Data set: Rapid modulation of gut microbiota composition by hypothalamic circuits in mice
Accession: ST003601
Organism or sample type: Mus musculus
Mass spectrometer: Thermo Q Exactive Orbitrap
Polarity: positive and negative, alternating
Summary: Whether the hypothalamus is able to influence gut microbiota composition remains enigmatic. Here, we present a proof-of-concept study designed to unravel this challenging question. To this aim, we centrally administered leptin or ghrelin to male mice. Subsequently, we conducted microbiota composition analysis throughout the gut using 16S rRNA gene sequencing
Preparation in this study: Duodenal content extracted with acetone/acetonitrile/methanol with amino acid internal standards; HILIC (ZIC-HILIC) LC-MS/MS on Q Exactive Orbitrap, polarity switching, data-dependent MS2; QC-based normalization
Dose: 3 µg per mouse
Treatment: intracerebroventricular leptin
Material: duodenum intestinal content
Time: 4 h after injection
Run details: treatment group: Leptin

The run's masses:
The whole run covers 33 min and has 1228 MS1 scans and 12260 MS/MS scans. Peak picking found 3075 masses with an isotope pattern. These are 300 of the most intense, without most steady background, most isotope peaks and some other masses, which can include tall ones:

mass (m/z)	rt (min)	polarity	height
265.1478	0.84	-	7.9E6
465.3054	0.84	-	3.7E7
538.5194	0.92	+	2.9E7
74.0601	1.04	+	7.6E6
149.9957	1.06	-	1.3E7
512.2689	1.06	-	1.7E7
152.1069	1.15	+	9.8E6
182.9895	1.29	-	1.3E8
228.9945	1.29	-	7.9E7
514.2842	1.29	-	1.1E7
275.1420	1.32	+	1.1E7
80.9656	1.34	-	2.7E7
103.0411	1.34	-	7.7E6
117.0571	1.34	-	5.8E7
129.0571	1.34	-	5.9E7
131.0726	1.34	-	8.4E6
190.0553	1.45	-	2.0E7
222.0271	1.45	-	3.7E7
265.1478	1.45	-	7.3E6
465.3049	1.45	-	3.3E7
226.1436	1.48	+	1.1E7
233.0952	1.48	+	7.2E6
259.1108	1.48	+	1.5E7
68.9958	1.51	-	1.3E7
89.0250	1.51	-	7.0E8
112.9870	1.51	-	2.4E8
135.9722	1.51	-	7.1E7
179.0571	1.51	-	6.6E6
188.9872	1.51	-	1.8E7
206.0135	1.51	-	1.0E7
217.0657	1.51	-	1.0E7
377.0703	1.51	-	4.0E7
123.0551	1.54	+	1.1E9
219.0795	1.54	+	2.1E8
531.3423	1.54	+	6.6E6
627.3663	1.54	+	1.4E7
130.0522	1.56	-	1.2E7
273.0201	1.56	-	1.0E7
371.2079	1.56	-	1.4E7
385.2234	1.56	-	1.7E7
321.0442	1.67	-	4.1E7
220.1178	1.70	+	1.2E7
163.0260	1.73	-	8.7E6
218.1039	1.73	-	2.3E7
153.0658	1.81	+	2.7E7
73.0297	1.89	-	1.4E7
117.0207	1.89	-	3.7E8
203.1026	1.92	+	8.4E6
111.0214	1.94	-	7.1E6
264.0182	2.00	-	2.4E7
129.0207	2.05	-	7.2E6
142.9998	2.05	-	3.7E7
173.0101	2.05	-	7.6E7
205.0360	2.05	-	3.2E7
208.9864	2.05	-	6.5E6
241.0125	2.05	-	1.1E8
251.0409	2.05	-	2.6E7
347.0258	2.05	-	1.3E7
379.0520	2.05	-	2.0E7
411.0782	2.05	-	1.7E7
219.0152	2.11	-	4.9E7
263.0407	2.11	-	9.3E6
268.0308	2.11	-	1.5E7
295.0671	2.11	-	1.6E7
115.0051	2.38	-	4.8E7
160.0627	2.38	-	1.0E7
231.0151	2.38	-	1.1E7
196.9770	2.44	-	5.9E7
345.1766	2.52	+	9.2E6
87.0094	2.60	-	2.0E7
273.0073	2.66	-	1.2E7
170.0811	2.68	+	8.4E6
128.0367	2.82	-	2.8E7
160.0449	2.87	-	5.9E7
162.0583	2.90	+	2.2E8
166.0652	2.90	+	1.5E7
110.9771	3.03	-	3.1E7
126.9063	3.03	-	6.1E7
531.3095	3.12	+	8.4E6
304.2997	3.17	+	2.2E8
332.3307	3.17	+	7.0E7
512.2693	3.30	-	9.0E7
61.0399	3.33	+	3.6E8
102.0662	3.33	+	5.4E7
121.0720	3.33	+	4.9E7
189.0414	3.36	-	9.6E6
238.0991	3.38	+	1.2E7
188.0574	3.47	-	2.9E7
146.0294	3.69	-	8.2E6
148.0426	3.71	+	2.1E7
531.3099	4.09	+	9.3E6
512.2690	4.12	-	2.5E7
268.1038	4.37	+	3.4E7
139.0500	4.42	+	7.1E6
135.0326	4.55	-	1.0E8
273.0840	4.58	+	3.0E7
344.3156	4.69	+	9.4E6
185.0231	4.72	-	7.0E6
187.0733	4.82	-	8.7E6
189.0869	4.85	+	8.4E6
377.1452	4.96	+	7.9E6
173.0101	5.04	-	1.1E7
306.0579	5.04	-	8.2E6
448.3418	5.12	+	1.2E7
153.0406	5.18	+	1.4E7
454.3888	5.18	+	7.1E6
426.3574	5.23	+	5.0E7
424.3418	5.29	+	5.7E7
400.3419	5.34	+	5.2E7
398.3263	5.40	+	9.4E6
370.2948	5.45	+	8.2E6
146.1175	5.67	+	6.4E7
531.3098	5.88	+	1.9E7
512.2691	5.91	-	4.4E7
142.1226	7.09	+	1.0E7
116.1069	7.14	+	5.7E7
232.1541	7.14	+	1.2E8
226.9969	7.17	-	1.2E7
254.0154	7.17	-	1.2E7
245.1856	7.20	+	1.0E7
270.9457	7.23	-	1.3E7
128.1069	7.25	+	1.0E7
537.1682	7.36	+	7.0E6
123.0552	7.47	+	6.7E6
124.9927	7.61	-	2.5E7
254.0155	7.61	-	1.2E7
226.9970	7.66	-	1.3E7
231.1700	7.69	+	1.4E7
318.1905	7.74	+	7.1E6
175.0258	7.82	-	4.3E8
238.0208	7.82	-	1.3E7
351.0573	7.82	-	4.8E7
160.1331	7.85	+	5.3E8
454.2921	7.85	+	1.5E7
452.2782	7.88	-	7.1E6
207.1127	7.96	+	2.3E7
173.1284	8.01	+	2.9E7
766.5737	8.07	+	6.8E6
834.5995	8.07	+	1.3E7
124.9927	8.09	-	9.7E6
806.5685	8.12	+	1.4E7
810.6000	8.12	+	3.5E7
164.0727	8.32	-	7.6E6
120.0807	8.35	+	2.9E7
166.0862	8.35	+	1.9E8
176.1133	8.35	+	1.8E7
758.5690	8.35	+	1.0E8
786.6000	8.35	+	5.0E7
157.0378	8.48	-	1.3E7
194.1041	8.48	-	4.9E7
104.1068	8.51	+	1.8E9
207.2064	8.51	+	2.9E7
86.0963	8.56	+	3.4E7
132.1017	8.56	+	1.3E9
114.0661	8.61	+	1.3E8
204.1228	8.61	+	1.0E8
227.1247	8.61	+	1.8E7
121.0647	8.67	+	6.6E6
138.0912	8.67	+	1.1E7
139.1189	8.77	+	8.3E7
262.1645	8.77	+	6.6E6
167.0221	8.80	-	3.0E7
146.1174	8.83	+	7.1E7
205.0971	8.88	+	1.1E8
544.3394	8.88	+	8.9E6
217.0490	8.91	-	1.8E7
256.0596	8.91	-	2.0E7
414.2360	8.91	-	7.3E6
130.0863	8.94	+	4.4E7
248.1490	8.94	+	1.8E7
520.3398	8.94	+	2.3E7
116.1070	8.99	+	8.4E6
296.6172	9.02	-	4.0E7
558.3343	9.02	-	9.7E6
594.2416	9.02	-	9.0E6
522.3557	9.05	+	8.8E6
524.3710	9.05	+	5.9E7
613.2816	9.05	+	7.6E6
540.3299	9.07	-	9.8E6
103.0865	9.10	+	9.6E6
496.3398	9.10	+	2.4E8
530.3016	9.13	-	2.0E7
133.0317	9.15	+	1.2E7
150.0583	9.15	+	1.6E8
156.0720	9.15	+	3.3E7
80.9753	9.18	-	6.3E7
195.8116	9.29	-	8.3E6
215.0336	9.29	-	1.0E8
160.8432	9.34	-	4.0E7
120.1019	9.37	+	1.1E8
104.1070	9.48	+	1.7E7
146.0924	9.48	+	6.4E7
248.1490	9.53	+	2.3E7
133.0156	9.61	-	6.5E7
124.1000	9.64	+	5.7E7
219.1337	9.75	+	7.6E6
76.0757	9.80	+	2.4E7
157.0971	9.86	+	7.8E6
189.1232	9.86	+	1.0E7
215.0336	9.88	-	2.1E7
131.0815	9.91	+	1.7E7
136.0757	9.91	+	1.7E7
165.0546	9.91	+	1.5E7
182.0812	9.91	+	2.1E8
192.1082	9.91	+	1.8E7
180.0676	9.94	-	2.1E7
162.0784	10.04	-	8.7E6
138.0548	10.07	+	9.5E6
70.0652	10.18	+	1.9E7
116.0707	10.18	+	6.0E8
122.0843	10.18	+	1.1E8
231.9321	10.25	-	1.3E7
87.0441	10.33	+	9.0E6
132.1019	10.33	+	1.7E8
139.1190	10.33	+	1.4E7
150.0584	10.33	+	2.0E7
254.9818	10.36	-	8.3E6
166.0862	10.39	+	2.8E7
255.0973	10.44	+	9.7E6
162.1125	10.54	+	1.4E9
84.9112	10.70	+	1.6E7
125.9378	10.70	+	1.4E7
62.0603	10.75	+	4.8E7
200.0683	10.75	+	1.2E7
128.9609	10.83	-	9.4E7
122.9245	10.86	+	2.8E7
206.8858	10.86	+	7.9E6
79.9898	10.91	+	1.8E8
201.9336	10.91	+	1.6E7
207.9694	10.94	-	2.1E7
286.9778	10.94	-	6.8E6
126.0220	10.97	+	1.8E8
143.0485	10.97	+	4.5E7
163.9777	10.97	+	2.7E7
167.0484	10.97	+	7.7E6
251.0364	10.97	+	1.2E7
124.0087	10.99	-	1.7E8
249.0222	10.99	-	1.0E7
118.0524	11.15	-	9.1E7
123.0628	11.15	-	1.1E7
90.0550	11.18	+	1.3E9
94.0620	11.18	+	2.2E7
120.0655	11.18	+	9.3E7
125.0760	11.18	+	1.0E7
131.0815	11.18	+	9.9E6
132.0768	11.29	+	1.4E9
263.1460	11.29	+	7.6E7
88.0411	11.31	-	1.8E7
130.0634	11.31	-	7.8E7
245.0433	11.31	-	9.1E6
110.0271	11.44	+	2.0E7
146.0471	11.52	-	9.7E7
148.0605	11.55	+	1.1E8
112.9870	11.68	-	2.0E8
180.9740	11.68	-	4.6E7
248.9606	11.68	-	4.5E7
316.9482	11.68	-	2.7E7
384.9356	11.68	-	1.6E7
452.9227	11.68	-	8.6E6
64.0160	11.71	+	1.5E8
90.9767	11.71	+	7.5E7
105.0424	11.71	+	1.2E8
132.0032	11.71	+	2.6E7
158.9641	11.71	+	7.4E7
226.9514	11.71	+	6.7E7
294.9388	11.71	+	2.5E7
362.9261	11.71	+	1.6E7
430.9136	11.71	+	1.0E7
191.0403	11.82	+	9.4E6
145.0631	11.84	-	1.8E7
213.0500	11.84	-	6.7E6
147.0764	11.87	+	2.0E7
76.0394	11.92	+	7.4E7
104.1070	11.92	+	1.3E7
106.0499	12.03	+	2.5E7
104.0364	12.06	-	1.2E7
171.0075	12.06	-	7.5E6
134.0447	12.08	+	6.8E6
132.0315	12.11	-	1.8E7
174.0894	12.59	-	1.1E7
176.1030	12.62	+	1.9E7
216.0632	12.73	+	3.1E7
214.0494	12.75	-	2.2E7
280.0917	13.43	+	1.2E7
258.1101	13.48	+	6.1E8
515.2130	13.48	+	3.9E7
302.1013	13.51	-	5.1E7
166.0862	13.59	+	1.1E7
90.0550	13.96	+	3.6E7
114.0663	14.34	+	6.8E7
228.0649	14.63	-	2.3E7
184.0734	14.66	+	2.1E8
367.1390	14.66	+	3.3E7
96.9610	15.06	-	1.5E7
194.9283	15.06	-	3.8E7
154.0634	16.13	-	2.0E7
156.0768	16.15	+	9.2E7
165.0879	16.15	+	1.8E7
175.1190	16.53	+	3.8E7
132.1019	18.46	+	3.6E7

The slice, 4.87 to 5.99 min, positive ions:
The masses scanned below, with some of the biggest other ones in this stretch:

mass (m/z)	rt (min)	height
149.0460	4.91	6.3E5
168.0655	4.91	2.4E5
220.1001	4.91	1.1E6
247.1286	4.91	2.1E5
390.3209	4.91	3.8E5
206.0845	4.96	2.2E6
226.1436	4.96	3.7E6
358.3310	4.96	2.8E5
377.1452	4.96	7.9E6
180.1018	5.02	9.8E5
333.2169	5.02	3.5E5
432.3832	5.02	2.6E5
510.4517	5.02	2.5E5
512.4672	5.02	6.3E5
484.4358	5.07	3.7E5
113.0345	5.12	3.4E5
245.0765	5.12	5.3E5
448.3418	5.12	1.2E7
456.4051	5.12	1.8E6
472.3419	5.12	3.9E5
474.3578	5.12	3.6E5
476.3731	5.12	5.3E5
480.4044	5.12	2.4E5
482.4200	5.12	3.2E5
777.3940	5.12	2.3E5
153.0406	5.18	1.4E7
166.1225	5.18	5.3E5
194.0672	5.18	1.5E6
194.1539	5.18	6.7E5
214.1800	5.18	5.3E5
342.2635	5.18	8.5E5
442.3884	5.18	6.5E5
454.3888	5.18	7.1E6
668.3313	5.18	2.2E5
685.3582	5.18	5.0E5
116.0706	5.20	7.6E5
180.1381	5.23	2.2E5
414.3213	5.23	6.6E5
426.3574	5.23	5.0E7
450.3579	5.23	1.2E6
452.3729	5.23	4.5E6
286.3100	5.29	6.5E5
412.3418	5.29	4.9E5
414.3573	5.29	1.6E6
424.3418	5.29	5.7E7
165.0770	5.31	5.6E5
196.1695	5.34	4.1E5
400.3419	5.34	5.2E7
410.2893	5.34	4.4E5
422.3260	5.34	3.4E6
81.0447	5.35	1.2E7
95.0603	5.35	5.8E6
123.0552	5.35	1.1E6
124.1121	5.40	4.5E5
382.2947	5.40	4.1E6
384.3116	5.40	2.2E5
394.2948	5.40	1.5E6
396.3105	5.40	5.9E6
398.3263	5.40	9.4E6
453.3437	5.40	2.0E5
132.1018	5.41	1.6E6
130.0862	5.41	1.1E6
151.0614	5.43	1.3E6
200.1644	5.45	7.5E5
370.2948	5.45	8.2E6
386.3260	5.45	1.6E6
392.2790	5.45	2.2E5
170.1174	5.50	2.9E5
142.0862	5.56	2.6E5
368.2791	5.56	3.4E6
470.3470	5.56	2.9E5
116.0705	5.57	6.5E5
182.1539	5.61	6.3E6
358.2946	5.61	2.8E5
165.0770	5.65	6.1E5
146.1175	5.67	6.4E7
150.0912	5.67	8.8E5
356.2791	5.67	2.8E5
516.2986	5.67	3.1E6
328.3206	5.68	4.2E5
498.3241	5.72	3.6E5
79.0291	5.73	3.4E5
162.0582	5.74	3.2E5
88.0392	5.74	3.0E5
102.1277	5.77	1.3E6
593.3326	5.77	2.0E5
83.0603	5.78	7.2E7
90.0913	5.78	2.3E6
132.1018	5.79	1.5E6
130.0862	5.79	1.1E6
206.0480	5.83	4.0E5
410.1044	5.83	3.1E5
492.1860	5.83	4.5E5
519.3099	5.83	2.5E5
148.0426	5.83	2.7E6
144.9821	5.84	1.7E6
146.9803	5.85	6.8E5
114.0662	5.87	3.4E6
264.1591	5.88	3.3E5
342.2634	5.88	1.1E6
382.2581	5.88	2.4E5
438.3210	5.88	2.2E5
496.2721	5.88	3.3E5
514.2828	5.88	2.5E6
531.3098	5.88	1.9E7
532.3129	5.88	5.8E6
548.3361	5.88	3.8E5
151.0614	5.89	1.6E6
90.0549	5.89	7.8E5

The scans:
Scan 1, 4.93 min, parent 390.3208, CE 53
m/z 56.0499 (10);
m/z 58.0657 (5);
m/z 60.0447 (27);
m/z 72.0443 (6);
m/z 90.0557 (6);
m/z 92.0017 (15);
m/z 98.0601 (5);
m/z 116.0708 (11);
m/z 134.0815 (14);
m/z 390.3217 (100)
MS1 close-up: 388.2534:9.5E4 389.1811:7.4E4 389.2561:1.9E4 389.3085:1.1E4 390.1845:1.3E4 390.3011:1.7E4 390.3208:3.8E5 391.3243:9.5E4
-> By mass alone: 134.0815 C5H12NO3+, 116.0708 C5H10NO2+, 98.0601 C5H8NO+, 72.0443 C3H6NO+, 60.0447 C2H6NO+, 56.0499 C3H6N+.

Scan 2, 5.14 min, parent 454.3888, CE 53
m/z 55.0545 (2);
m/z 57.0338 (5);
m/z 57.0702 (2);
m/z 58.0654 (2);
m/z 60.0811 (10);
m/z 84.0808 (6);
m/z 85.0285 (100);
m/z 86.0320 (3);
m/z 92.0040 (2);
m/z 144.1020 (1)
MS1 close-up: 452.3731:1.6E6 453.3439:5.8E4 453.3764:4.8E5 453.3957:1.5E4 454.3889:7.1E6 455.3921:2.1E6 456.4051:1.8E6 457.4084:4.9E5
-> Composition C27H52NO4+; not identified further.
Fragment ions:
57.0338: C3H5O+
60.0811: C3H10N+
84.0808: C5H10N+
85.0285: C4H5O2+

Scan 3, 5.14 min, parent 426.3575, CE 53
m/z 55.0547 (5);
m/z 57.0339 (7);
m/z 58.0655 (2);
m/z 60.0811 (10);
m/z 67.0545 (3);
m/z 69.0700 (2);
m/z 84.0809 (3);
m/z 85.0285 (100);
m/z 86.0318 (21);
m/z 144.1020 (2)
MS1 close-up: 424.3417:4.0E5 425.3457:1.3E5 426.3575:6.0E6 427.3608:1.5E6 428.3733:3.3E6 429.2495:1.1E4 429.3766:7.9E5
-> Composition C25H48NO4+; not identified further. Likely class: Fatty Acyls.
Fragment ions:
55.0547: C4H7+
57.0339: C3H5O+
60.0811: C3H10N+
85.0285: C4H5O2+

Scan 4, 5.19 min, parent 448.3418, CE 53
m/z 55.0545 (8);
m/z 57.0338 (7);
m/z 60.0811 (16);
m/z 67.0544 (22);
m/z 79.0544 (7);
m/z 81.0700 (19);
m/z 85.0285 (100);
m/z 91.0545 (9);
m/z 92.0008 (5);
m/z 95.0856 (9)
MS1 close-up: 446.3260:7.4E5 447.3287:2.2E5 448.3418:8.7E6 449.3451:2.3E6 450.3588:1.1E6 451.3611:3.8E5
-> Composition C27H46NO4+; not identified further.
Fragment ions:
55.0545: C4H7+
57.0338: C3H5O+
60.0811: C3H10N+
67.0544: C5H7+
79.0544: C6H7+
81.0700: C6H9+
85.0285: C4H5O2+
91.0545: C7H7+
95.0856: C7H11+

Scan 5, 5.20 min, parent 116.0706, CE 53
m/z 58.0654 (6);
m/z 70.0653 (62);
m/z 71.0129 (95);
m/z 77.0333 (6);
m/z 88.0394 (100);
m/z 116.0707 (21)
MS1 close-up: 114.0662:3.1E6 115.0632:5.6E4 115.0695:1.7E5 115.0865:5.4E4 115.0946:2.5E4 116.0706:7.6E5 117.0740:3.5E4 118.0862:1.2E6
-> Likely formula C5H9NO2 ([M+H]+, ion C5H10NO2+).
Fragment ions:
58.0654: C3H8N+
70.0653: C4H8N+
71.0129: C3H3O2+
88.0394: C3H6NO2+
116.0707: precursor

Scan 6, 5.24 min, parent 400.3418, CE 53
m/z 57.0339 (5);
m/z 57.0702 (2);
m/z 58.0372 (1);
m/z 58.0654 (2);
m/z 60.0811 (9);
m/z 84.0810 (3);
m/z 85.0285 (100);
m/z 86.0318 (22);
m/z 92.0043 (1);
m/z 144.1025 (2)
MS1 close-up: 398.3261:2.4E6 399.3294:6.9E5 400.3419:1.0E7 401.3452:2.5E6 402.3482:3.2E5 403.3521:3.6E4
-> Composition C23H46NO4+; not identified further.
Fragment ions:
57.0339: C3H5O+
60.0811: C3H10N+
85.0285: C4H5O2+

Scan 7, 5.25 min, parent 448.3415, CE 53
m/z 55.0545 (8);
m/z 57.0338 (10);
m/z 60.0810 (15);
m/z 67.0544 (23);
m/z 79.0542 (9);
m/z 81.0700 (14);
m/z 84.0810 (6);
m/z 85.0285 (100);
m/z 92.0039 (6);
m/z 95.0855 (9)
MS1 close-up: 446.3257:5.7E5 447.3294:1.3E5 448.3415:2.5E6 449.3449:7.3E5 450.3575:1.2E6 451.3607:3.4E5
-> Composition C27H46NO4+; not identified further.
Fragment ions:
55.0545: C4H7+
57.0338: C3H5O+
60.0810: C3H10N+
67.0544: C5H7+
79.0542: C6H7+
81.0700: C6H9+
84.0810: C5H10N+
85.0285: C4H5O2+
95.0855: C7H11+

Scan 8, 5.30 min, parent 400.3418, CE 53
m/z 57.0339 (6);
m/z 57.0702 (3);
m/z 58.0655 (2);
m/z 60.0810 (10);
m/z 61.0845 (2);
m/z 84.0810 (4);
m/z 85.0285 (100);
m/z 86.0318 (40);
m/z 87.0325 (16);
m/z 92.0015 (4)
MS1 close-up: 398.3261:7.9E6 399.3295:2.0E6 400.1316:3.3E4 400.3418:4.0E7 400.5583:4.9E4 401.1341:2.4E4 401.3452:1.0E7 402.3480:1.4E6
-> Composition C23H46NO4+; not identified further.
Fragment ions:
57.0339: C3H5O+
60.0810: C3H10N+
85.0285: C4H5O2+

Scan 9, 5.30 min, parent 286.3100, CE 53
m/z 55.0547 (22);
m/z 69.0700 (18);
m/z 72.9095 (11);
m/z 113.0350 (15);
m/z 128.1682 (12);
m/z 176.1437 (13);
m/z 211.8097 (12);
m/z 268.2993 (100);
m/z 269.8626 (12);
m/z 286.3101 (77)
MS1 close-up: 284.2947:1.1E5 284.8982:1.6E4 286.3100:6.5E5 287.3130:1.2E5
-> Likely formula C18H39NO ([M+H]+, ion C18H40NO+).
Fragment ions:
55.0547: C4H7+
69.0700: C5H9+
268.2993: C18H38N+
286.3101: precursor

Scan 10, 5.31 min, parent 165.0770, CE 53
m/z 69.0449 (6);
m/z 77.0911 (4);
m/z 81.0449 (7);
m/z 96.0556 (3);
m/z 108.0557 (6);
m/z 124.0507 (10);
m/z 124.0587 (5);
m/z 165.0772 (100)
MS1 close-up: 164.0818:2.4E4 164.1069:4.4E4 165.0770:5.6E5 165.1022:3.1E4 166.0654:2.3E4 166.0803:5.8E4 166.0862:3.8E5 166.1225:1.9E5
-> Composition C7H9N4O+; not identified further.
Fragment ions:
69.0449: C3H5N2+
81.0449: C4H5N2+
96.0556: C4H6N3+
108.0557: C5H6N3+
124.0507: C5H6N3O+
165.0772: precursor

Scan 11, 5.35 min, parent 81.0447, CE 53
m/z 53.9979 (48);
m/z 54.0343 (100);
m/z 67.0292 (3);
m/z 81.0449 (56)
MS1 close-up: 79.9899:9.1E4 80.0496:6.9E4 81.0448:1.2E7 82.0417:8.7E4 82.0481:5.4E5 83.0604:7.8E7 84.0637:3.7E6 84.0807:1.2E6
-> Likely formula C4H4N2 ([M+H]+, ion C4H5N2+).
Fragment ions:
54.0343: C3H4N+
81.0449: precursor

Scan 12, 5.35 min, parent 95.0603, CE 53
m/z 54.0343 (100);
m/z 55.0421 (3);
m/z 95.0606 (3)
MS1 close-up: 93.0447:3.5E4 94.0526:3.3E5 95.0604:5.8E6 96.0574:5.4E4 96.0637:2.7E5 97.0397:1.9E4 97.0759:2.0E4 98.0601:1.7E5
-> Composition C5H7N2+; not identified further. May be an in-source fragment.
Fragment ions:
54.0343: C3H4N+
95.0606: precursor

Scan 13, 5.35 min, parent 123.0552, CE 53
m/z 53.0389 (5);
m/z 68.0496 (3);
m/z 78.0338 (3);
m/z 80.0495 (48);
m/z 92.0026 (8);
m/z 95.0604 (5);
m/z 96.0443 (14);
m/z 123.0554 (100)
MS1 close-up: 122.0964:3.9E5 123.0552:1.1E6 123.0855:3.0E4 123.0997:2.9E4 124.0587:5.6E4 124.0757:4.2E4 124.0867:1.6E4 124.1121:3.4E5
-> Level 2: Nicotinamide | C6H6N2O | [M+H]+ | NC(=O)c1cccnc1.
Fragment ions:
53.0389: C4H5+
68.0496: C4H6N+
78.0338: C5H4N+
80.0495: C5H6N+
96.0443: C5H6NO+
123.0554: precursor

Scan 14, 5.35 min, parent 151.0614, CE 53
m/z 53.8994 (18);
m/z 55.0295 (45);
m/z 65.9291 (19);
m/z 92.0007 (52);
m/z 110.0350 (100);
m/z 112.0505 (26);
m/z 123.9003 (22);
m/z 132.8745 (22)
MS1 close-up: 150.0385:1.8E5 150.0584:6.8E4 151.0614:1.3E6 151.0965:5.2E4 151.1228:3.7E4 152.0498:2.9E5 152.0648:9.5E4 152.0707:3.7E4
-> Composition C6H7N4O+; not identified further.
Fragment ions:
55.0295: C2H3N2+
92.0007: C4N2O+•
110.0350: C4H4N3O+
112.0505: C4H6N3O+

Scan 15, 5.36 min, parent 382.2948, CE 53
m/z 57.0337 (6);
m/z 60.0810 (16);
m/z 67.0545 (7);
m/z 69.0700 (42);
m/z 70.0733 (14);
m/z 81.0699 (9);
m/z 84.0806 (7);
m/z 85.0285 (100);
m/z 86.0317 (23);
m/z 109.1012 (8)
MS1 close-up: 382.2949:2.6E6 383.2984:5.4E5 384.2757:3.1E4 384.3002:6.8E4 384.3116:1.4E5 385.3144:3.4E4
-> Composition C22H40NO4+; not identified further.
Fragment ions:
57.0337: C3H5O+
60.0810: C3H10N+
67.0545: C5H7+
69.0700: C5H9+
81.0699: C6H9+
84.0806: C5H10N+
85.0285: C4H5O2+
109.1012: C8H13+

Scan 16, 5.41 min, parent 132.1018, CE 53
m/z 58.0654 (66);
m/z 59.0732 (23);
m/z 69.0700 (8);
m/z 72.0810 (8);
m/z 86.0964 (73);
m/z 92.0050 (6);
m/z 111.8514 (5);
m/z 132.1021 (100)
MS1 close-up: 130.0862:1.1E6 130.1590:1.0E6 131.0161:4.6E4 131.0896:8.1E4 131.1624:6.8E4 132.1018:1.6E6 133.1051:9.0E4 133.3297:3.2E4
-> Likely formula C6H13NO2 ([M+H]+, ion C6H14NO2+).
Fragment ions:
58.0654: C3H8N+
69.0700: C5H9+
72.0810: C4H10N+
86.0964: C5H12N+
132.1021: precursor
Possible structures for C6H13NO2 [M+H]+ (probability):
0.19 Alanine betaine, CC(C(=O)[O-])[N+](C)(C)C
0.06 Leucine, CC(C)CC(N)C(=O)O
0.06 Isoleucine, CCC(C)C(N)C(=O)O
0.69 none of these

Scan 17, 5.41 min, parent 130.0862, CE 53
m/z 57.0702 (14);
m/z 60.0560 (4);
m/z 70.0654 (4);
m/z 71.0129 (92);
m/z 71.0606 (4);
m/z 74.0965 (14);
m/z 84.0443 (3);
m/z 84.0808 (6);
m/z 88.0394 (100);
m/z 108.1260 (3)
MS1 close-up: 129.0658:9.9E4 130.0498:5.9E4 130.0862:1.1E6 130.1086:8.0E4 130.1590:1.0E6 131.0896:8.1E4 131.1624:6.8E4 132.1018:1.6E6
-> Likely formula C6H11NO2 ([M+H]+, ion C6H12NO2+).
Fragment ions:
57.0702: C4H9+
71.0129: C3H3O2+
74.0965: C4H12N+
84.0808: C5H10N+
88.0394: C3H6NO2+
Possible structures for C6H11NO2 [M+H]+ (probability):
0.09 CC(C)NC(=O)C=CO (in silico)
0.03 3-propoxyprop-2-enamide, CCCOC=CC(N)=O
0.03 3-hydroxy-N-propylprop-2-enamide, CCCNC(=O)C=CO
0.85 none of these

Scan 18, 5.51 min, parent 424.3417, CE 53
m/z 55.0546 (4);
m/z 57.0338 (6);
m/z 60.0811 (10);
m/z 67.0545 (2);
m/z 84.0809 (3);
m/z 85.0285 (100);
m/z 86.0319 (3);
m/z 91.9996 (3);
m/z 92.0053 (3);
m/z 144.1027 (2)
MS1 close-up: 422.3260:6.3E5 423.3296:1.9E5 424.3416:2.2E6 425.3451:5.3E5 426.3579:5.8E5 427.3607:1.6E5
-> Composition C25H46NO4+; not identified further. Likely class: Fatty Acyls.
Fragment ions:
55.0546: C4H7+
57.0338: C3H5O+
60.0811: C3H10N+
85.0285: C4H5O2+

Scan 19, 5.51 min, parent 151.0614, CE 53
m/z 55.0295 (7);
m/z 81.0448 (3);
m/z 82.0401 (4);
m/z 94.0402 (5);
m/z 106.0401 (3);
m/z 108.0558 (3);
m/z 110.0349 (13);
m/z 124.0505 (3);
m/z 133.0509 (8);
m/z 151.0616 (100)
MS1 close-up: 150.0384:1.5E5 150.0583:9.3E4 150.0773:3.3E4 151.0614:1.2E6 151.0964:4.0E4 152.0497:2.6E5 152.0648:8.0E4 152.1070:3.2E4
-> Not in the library, but it fragments like Hypoxanthine (O=c1[nH]cnc2[nH]cnc12) offset by +14.0157 = +CH2. Formula C6H6N4O, [M+H]+. Most simply one more CH2 (methylated form or homolog), position undetermined. The link is tentative.
Fragment ions:
55.0295: C2H3N2+
81.0448: C4H5N2+
82.0401: C3H4N3+
94.0402: C4H4N3+
106.0401: C5H4N3+
108.0558: C5H6N3+
110.0349: C4H4N3O+
124.0505: C5H6N3O+
133.0509: C6H5N4+
151.0616: precursor

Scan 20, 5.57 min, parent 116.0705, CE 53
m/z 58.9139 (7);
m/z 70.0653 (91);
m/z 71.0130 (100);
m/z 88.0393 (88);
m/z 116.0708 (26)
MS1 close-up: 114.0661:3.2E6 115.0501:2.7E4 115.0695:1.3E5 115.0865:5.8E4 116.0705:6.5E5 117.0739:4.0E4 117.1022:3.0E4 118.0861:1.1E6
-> Likely formula C5H9NO2 ([M+H]+, ion C5H10NO2+).
Fragment ions:
70.0653: C4H8N+
71.0130: C3H3O2+
88.0393: C3H6NO2+
116.0708: precursor

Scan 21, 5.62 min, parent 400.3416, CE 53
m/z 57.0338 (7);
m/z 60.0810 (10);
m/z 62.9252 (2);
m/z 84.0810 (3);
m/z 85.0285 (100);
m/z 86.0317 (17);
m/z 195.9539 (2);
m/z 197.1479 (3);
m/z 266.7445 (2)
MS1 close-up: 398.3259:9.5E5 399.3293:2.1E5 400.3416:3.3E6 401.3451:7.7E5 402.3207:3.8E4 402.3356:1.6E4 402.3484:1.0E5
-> Composition C23H46NO4+; not identified further. Likely class: Fatty Acyls.
Fragment ions:
57.0338: C3H5O+
60.0810: C3H10N+
85.0285: C4H5O2+

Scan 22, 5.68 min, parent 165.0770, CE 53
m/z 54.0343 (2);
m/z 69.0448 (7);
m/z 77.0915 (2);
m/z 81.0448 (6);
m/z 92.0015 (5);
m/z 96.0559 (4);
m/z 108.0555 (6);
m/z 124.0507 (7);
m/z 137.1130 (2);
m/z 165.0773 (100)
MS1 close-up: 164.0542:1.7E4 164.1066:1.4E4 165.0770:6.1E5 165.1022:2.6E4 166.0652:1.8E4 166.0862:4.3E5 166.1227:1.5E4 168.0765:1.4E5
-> Composition C7H9N4O+; not identified further.
Fragment ions:
54.0343: C3H4N+
69.0448: C3H5N2+
81.0448: C4H5N2+
92.0015: C4N2O+•
96.0559: C4H6N3+
108.0555: C5H6N3+
124.0507: C5H6N3O+
165.0773: precursor

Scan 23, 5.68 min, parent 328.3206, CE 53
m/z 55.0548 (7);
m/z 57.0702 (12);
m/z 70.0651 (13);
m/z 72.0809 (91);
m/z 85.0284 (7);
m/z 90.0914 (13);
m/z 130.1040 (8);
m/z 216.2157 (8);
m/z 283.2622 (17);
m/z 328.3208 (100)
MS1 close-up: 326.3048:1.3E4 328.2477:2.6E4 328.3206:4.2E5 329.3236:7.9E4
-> Likely formula C20H41NO2 ([M+H]+, ion C20H42NO2+). Likely class: Fatty Acyls.
Fragment ions:
55.0548: C4H7+
57.0702: C4H9+
70.0651: C4H8N+
72.0809: C4H10N+
85.0284: C4H5O2+
90.0914: C4H12NO+
328.3208: precursor
Possible structures for C20H41NO2 [M+H]+ (probability):
0.16 2-(dimethylamino)ethyl hexadecanoate, CCCCCCCCCCCCCCCC(=O)OCCN(C)C
0.09 1-(dimethylamino)ethyl hexadecanoate, CCCCCCCCCCCCCCCC(=O)OC(C)N(C)C
0.75 none of these

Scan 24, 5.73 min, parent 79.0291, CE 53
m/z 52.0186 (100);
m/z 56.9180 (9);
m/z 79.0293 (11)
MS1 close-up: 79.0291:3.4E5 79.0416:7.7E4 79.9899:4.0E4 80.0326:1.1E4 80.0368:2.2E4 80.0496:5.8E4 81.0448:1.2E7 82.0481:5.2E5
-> Likely formula C4H2N2 ([M+H]+, ion C4H3N2+).
Fragment ions:
52.0186: C3H2N+
79.0293: precursor

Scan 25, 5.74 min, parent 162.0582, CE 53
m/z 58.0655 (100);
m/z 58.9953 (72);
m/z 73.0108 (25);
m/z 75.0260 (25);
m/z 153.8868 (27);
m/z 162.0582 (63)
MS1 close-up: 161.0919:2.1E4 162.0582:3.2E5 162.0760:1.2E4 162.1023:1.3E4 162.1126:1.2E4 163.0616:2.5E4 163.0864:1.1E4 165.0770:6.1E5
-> Tentative composition C6H12NO2S+. Likely class: Carboxylic acids and derivatives.
Fragment ions:
58.0655: C3H8N+
58.9953: C2H3S+
73.0108: C3H5S+
75.0260: C3H7S+
162.0582: precursor
Possible structures for C6H11NO2S [M+H]+ (probability):
0.38 CC1(C)NC(C(=O)O)CS1
0.62 none of these

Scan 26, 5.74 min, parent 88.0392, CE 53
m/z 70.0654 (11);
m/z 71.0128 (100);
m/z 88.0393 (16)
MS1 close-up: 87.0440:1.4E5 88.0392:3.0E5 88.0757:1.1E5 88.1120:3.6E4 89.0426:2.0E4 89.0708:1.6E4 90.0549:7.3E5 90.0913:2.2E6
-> Composition C3H6NO2+; not identified further.
Fragment ions:
71.0128: C3H3O2+
88.0393: precursor

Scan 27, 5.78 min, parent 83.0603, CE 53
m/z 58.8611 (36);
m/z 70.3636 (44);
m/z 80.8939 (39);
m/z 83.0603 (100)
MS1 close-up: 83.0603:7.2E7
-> Composition C4H7N2+; not identified further. A better scan would help confirm this. Much of the strong signal is not assigned to this ion.

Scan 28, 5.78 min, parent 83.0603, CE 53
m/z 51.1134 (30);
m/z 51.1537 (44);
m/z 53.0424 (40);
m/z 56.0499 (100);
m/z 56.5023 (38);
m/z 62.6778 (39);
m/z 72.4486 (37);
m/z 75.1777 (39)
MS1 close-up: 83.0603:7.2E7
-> Composition C4H7N2+; not identified further. A better scan would help confirm this. Much of the strong signal is not assigned to this ion.

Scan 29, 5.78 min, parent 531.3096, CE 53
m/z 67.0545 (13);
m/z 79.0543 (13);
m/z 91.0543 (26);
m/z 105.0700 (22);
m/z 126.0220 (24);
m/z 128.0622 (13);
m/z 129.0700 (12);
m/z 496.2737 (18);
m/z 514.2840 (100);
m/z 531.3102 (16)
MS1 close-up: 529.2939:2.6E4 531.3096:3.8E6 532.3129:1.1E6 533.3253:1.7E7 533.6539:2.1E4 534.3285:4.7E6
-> Tentative composition C26H47N2O7S+. This ion alone may not settle the call.
Fragment ions:
67.0545: C5H7+
79.0543: C6H7+
91.0543: C7H7+
105.0700: C8H9+
126.0220: C2H8NO3S+
128.0622: C10H8+•
129.0700: C10H9+
496.2737: C26H42NO6S+
514.2840: C26H44NO7S+
531.3102: precursor

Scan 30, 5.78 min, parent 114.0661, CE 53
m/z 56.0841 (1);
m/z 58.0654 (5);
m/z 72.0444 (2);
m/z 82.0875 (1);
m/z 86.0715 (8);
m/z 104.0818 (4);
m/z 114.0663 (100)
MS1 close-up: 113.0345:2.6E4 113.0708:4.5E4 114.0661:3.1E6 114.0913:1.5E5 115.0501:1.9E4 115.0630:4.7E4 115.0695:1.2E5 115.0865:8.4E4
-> Tentatively Creatinine, CN1CC(=O)NC1=N (C4H7N3O, [M+H]+).
Fragment ions:
58.0654: C3H8N+
72.0444: C3H6NO+
86.0715: C3H8N3+
114.0663: precursor
Possible structures (probability):
0.58 Creatinine, CN1CC(=O)NC1=N as [M+H]+
0.12 Creatine, CN(CC(=O)O)C(=N)N as [M+H-H2O]+
0.30 none of these

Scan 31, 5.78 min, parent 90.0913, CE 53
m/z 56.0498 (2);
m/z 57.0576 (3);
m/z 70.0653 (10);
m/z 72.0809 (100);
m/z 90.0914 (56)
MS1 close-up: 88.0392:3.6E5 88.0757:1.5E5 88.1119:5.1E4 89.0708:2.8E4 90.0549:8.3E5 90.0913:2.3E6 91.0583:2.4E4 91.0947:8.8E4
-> [M+H]+ of C4H11NO, probably Dimethylethanolamine, CN(C)CCO. Likely class: Organonitrogen compounds.
Fragment ions:
72.0809: C4H10N+
90.0914: precursor
Possible structures for C4H11NO [M+H]+ (probability):
0.77 Dimethylethanolamine, CN(C)CCO
0.23 none of these

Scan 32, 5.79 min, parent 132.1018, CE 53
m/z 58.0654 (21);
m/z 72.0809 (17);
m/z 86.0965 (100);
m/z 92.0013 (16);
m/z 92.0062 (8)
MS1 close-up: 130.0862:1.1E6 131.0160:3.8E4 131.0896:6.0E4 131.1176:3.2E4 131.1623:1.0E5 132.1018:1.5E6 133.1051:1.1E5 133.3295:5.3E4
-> Likely formula C6H13NO2 ([M+H]+, ion C6H14NO2+).
Fragment ions:
58.0654: C3H8N+
72.0809: C4H10N+
86.0965: C5H12N+

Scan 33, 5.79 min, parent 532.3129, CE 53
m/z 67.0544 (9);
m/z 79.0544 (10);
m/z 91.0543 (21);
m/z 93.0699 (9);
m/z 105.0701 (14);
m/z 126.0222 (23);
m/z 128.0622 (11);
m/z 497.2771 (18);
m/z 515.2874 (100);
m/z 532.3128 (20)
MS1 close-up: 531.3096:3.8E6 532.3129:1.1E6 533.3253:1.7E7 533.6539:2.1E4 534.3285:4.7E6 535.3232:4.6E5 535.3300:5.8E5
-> Mass differences fit NH3 to 515.2874, H2O + NH3 to 497.2771. By mass alone: 105.0701 C8H9+, 93.0699 C7H9+, 91.0543 C7H7+, 79.0544 C6H7+, 67.0544 C5H7+.

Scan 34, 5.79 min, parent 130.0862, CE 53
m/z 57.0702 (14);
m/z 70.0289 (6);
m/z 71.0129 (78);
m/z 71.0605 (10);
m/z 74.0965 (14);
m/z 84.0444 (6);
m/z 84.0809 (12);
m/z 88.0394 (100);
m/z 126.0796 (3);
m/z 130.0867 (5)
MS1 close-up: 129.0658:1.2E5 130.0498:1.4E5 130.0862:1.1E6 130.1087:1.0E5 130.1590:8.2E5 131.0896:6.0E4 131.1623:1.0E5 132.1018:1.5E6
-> Likely formula C6H11NO2 ([M+H]+, ion C6H12NO2+).
Fragment ions:
57.0702: C4H9+
70.0289: C3H4NO+
71.0129: C3H3O2+
74.0965: C4H12N+
84.0444: C4H6NO+
84.0809: C5H10N+
88.0394: C3H6NO2+
130.0867: precursor
Possible structures for C6H11NO2 [M+H]+ (probability):
0.09 CC(C)NC(=O)C=CO (in silico)
0.03 3-propoxyprop-2-enamide, CCCOC=CC(N)=O
0.03 3-hydroxy-N-propylprop-2-enamide, CCCNC(=O)C=CO
0.85 none of these

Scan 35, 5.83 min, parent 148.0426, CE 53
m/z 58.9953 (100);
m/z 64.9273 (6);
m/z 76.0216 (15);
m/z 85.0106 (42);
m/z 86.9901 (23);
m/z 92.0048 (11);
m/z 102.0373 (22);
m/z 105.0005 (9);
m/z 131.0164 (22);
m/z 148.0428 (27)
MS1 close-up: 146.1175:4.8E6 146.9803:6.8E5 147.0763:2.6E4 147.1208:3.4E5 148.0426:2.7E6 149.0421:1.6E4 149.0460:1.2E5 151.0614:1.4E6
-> Composition C5H10NO2S+; not identified further. May be an in-source fragment.
Fragment ions:
58.9953: C2H3S+
76.0216: C2H6NS+
85.0106: C4H5S+
86.9901: C3H3OS+
102.0373: C4H8NS+
105.0005: C3H5O2S+
131.0164: C5H7O2S+
148.0428: precursor

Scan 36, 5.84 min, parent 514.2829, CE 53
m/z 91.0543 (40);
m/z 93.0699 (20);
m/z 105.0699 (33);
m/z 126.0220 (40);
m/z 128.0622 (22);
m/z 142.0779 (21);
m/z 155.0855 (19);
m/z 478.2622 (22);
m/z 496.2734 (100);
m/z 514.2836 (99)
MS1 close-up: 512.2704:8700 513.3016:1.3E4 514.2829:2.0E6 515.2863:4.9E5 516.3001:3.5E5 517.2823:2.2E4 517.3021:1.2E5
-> Comes out with scan 29, whose fragments include this mass, so it may be a piece broken off in the ion source. Without that clue: Tentative composition C26H44NO7S+. Likely class: Steroids and steroid derivatives.
Fragment ions:
91.0543: C7H7+
93.0699: C7H9+
105.0699: C8H9+
126.0220: C2H8NO3S+
128.0622: C10H8+•
142.0779: C11H10+•
155.0855: C12H11+
478.2622: C26H40NO5S+
496.2734: C26H42NO6S+
514.2836: precursor

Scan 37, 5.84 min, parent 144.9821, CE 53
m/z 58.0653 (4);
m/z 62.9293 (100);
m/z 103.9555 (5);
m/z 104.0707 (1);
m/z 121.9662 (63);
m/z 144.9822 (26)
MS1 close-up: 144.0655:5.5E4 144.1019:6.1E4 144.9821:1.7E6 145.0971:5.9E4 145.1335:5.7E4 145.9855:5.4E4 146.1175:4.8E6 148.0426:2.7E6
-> Reads as inorganic or metal-containing ion.

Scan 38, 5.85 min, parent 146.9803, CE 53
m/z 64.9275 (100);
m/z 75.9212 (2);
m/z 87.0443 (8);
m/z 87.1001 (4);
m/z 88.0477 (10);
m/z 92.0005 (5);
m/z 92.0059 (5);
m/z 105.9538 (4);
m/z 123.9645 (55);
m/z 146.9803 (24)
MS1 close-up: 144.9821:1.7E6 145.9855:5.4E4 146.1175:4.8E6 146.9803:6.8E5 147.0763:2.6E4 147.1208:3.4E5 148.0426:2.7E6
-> Reads as inorganic or metal-containing ion.

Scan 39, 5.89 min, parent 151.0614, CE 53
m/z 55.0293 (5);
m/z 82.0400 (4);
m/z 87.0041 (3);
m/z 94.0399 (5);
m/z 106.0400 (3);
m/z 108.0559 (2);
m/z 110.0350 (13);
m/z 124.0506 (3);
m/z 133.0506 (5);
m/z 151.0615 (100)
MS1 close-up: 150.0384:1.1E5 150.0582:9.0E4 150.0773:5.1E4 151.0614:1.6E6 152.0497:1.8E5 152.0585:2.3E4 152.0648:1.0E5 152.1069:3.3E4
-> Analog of Hypoxanthine (O=c1[nH]cnc2[nH]cnc12); mass difference +14.0157, +CH2. Formula C6H6N4O, [M+H]+. The link is tentative.
Fragment ions:
55.0293: C2H3N2+
82.0400: C3H4N3+
94.0399: C4H4N3+
106.0400: C5H4N3+
108.0559: C5H6N3+
110.0350: C4H4N3O+
124.0506: C5H6N3O+
133.0506: C6H5N4+
151.0615: precursor

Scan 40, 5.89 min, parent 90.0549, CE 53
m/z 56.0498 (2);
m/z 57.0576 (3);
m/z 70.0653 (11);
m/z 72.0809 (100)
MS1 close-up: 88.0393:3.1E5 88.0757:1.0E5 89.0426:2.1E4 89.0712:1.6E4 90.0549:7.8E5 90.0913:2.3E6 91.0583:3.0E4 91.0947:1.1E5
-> Composition C3H8NO2+; not identified further. Much of the strong signal is not assigned to this ion. The spectrum may be mixed.

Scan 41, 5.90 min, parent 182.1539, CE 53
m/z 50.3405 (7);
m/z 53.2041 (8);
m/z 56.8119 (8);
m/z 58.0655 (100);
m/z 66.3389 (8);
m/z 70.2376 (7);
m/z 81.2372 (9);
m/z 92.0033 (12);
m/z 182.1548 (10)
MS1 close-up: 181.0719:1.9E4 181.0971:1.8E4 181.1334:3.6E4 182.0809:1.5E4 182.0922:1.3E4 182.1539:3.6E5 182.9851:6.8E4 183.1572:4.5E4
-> Composition C11H20NO+; not identified further.
Fragment ions:
58.0655: C3H8N+
182.1548: precursor

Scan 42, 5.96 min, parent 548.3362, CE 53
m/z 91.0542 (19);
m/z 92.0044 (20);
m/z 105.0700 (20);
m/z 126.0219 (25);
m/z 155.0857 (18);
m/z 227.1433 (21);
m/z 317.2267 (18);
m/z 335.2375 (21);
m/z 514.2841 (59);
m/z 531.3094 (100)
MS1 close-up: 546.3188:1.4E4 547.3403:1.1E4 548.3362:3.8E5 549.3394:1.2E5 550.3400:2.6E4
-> Mass differences fit NH3 to 531.3094. Formula candidates: C26H50N3O7S+, score 0.53. The first would be C26H46N2O7S as [M+NH4]+. Under C26H50N3O7S+: assigned ions: 531.3094 C26H47N2O7S+, 317.2267 C16H33N2O2S+, 227.1433 C16H19O+, 155.0857 C12H11+, 126.0219 C2H8NO3S+, 105.0700 C8H9+, 91.0542 C7H7+.

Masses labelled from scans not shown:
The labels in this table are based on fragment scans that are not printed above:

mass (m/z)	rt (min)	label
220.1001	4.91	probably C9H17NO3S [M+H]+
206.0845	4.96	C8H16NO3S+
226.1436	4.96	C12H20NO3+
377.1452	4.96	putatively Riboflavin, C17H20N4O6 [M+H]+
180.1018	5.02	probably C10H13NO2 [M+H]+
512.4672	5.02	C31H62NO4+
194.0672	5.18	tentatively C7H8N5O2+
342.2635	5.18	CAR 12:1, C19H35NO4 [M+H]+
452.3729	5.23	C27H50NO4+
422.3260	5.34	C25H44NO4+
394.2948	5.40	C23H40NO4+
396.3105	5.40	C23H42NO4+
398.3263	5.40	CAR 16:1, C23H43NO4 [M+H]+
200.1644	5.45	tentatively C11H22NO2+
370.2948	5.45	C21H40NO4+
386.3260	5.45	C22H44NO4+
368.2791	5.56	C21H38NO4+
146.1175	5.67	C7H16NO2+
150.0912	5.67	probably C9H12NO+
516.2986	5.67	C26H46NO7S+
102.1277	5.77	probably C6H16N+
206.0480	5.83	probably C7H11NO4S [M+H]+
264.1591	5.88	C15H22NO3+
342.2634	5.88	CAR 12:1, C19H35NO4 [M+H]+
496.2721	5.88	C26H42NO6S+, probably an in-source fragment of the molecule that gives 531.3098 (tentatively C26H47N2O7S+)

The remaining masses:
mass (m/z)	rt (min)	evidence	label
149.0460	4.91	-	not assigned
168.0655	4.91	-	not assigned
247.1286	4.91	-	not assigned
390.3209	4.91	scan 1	not assigned
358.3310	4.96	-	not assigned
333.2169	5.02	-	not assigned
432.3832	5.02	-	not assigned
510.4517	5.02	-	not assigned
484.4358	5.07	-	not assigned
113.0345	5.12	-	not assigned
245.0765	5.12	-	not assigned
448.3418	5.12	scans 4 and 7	C27H46NO4+
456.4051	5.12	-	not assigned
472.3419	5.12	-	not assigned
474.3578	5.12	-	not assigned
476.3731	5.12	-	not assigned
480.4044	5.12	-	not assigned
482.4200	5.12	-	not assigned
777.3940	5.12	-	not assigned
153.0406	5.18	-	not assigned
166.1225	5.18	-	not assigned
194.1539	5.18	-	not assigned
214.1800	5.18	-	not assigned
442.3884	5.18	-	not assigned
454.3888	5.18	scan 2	C27H52NO4+
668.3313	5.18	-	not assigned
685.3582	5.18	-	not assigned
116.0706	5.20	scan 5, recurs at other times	probably C5H9NO2 [M+H]+ (perhaps background, or a peak's tail)
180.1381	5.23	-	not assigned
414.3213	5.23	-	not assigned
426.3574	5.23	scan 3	C25H48NO4+
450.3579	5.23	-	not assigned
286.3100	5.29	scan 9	probably C18H39NO [M+H]+
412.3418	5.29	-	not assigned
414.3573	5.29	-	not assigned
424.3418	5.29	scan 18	C25H46NO4+
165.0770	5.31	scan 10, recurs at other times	C7H9N4O+ (perhaps background, or a peak's tail)
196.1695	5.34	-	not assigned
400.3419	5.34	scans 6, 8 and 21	C23H46NO4+
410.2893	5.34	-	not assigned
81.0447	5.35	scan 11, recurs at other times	probably C4H4N2 [M+H]+ (perhaps background, or a peak's tail)
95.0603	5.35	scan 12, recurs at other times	C5H7N2+ (perhaps background, or a peak's tail)
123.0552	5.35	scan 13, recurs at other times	putatively Nicotinamide, C6H6N2O [M+H]+ (perhaps background, or a peak's tail)
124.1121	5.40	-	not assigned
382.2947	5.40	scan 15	C22H40NO4+
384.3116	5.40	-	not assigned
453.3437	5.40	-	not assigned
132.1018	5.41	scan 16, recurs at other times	probably C6H13NO2 [M+H]+ (perhaps background, or a peak's tail)
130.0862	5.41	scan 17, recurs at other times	probably C6H11NO2 [M+H]+ (perhaps background, or a peak's tail)
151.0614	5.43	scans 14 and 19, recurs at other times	probably C6H6N4O [M+H]+ (perhaps background, or a peak's tail)
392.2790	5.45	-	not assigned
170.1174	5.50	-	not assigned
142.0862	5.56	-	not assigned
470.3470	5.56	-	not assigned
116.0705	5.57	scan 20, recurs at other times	probably C5H9NO2 [M+H]+ (perhaps background, or a peak's tail)
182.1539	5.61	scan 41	C11H20NO+
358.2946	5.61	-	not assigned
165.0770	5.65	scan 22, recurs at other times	C7H9N4O+ (perhaps background, or a peak's tail)
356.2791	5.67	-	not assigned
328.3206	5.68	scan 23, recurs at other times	probably C20H41NO2 [M+H]+ (perhaps background, or a peak's tail)
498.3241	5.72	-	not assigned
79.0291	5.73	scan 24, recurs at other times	probably C4H2N2 [M+H]+ (perhaps background, or a peak's tail)
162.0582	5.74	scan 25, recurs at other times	tentatively C6H12NO2S+ (perhaps background, or a peak's tail)
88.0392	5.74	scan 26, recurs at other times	C3H6NO2+ (perhaps background, or a peak's tail)
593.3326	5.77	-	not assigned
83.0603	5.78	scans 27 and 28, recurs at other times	probably C4H7N2+ (the spectrum may be mixed) (perhaps background, or a peak's tail)
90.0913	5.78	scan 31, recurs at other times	likely Dimethylethanolamine, C4H11NO [M+H]+ (perhaps background, or a peak's tail)
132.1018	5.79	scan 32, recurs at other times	probably C6H13NO2 [M+H]+ (perhaps background, or a peak's tail)
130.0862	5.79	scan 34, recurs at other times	probably C6H11NO2 [M+H]+ (perhaps background, or a peak's tail)
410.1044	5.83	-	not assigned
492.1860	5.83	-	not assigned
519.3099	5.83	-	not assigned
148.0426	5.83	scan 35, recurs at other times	C5H10NO2S+ (perhaps background, or a peak's tail)
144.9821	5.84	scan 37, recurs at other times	probably an inorganic or metal-containing ion (perhaps background, or a peak's tail)
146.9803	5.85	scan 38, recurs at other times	probably an inorganic or metal-containing ion (perhaps background, or a peak's tail)
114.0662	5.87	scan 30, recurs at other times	tentatively Creatinine, C4H7N3O [M+H]+ (perhaps background, or a peak's tail)
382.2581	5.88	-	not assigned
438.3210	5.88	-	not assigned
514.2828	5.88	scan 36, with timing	C26H44NO7S+, probably an in-source fragment of the molecule that gives 531.3098 (tentatively C26H47N2O7S+)
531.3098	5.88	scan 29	tentatively C26H47N2O7S+
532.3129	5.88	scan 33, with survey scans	probably an isotope peak of 531.3098
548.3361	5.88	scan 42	not assigned
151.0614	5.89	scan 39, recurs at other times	probably C6H6N4O [M+H]+ (perhaps background, or a peak's tail)
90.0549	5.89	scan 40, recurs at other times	probably C3H8NO2+ (the spectrum may be mixed) (perhaps background, or a peak's tail)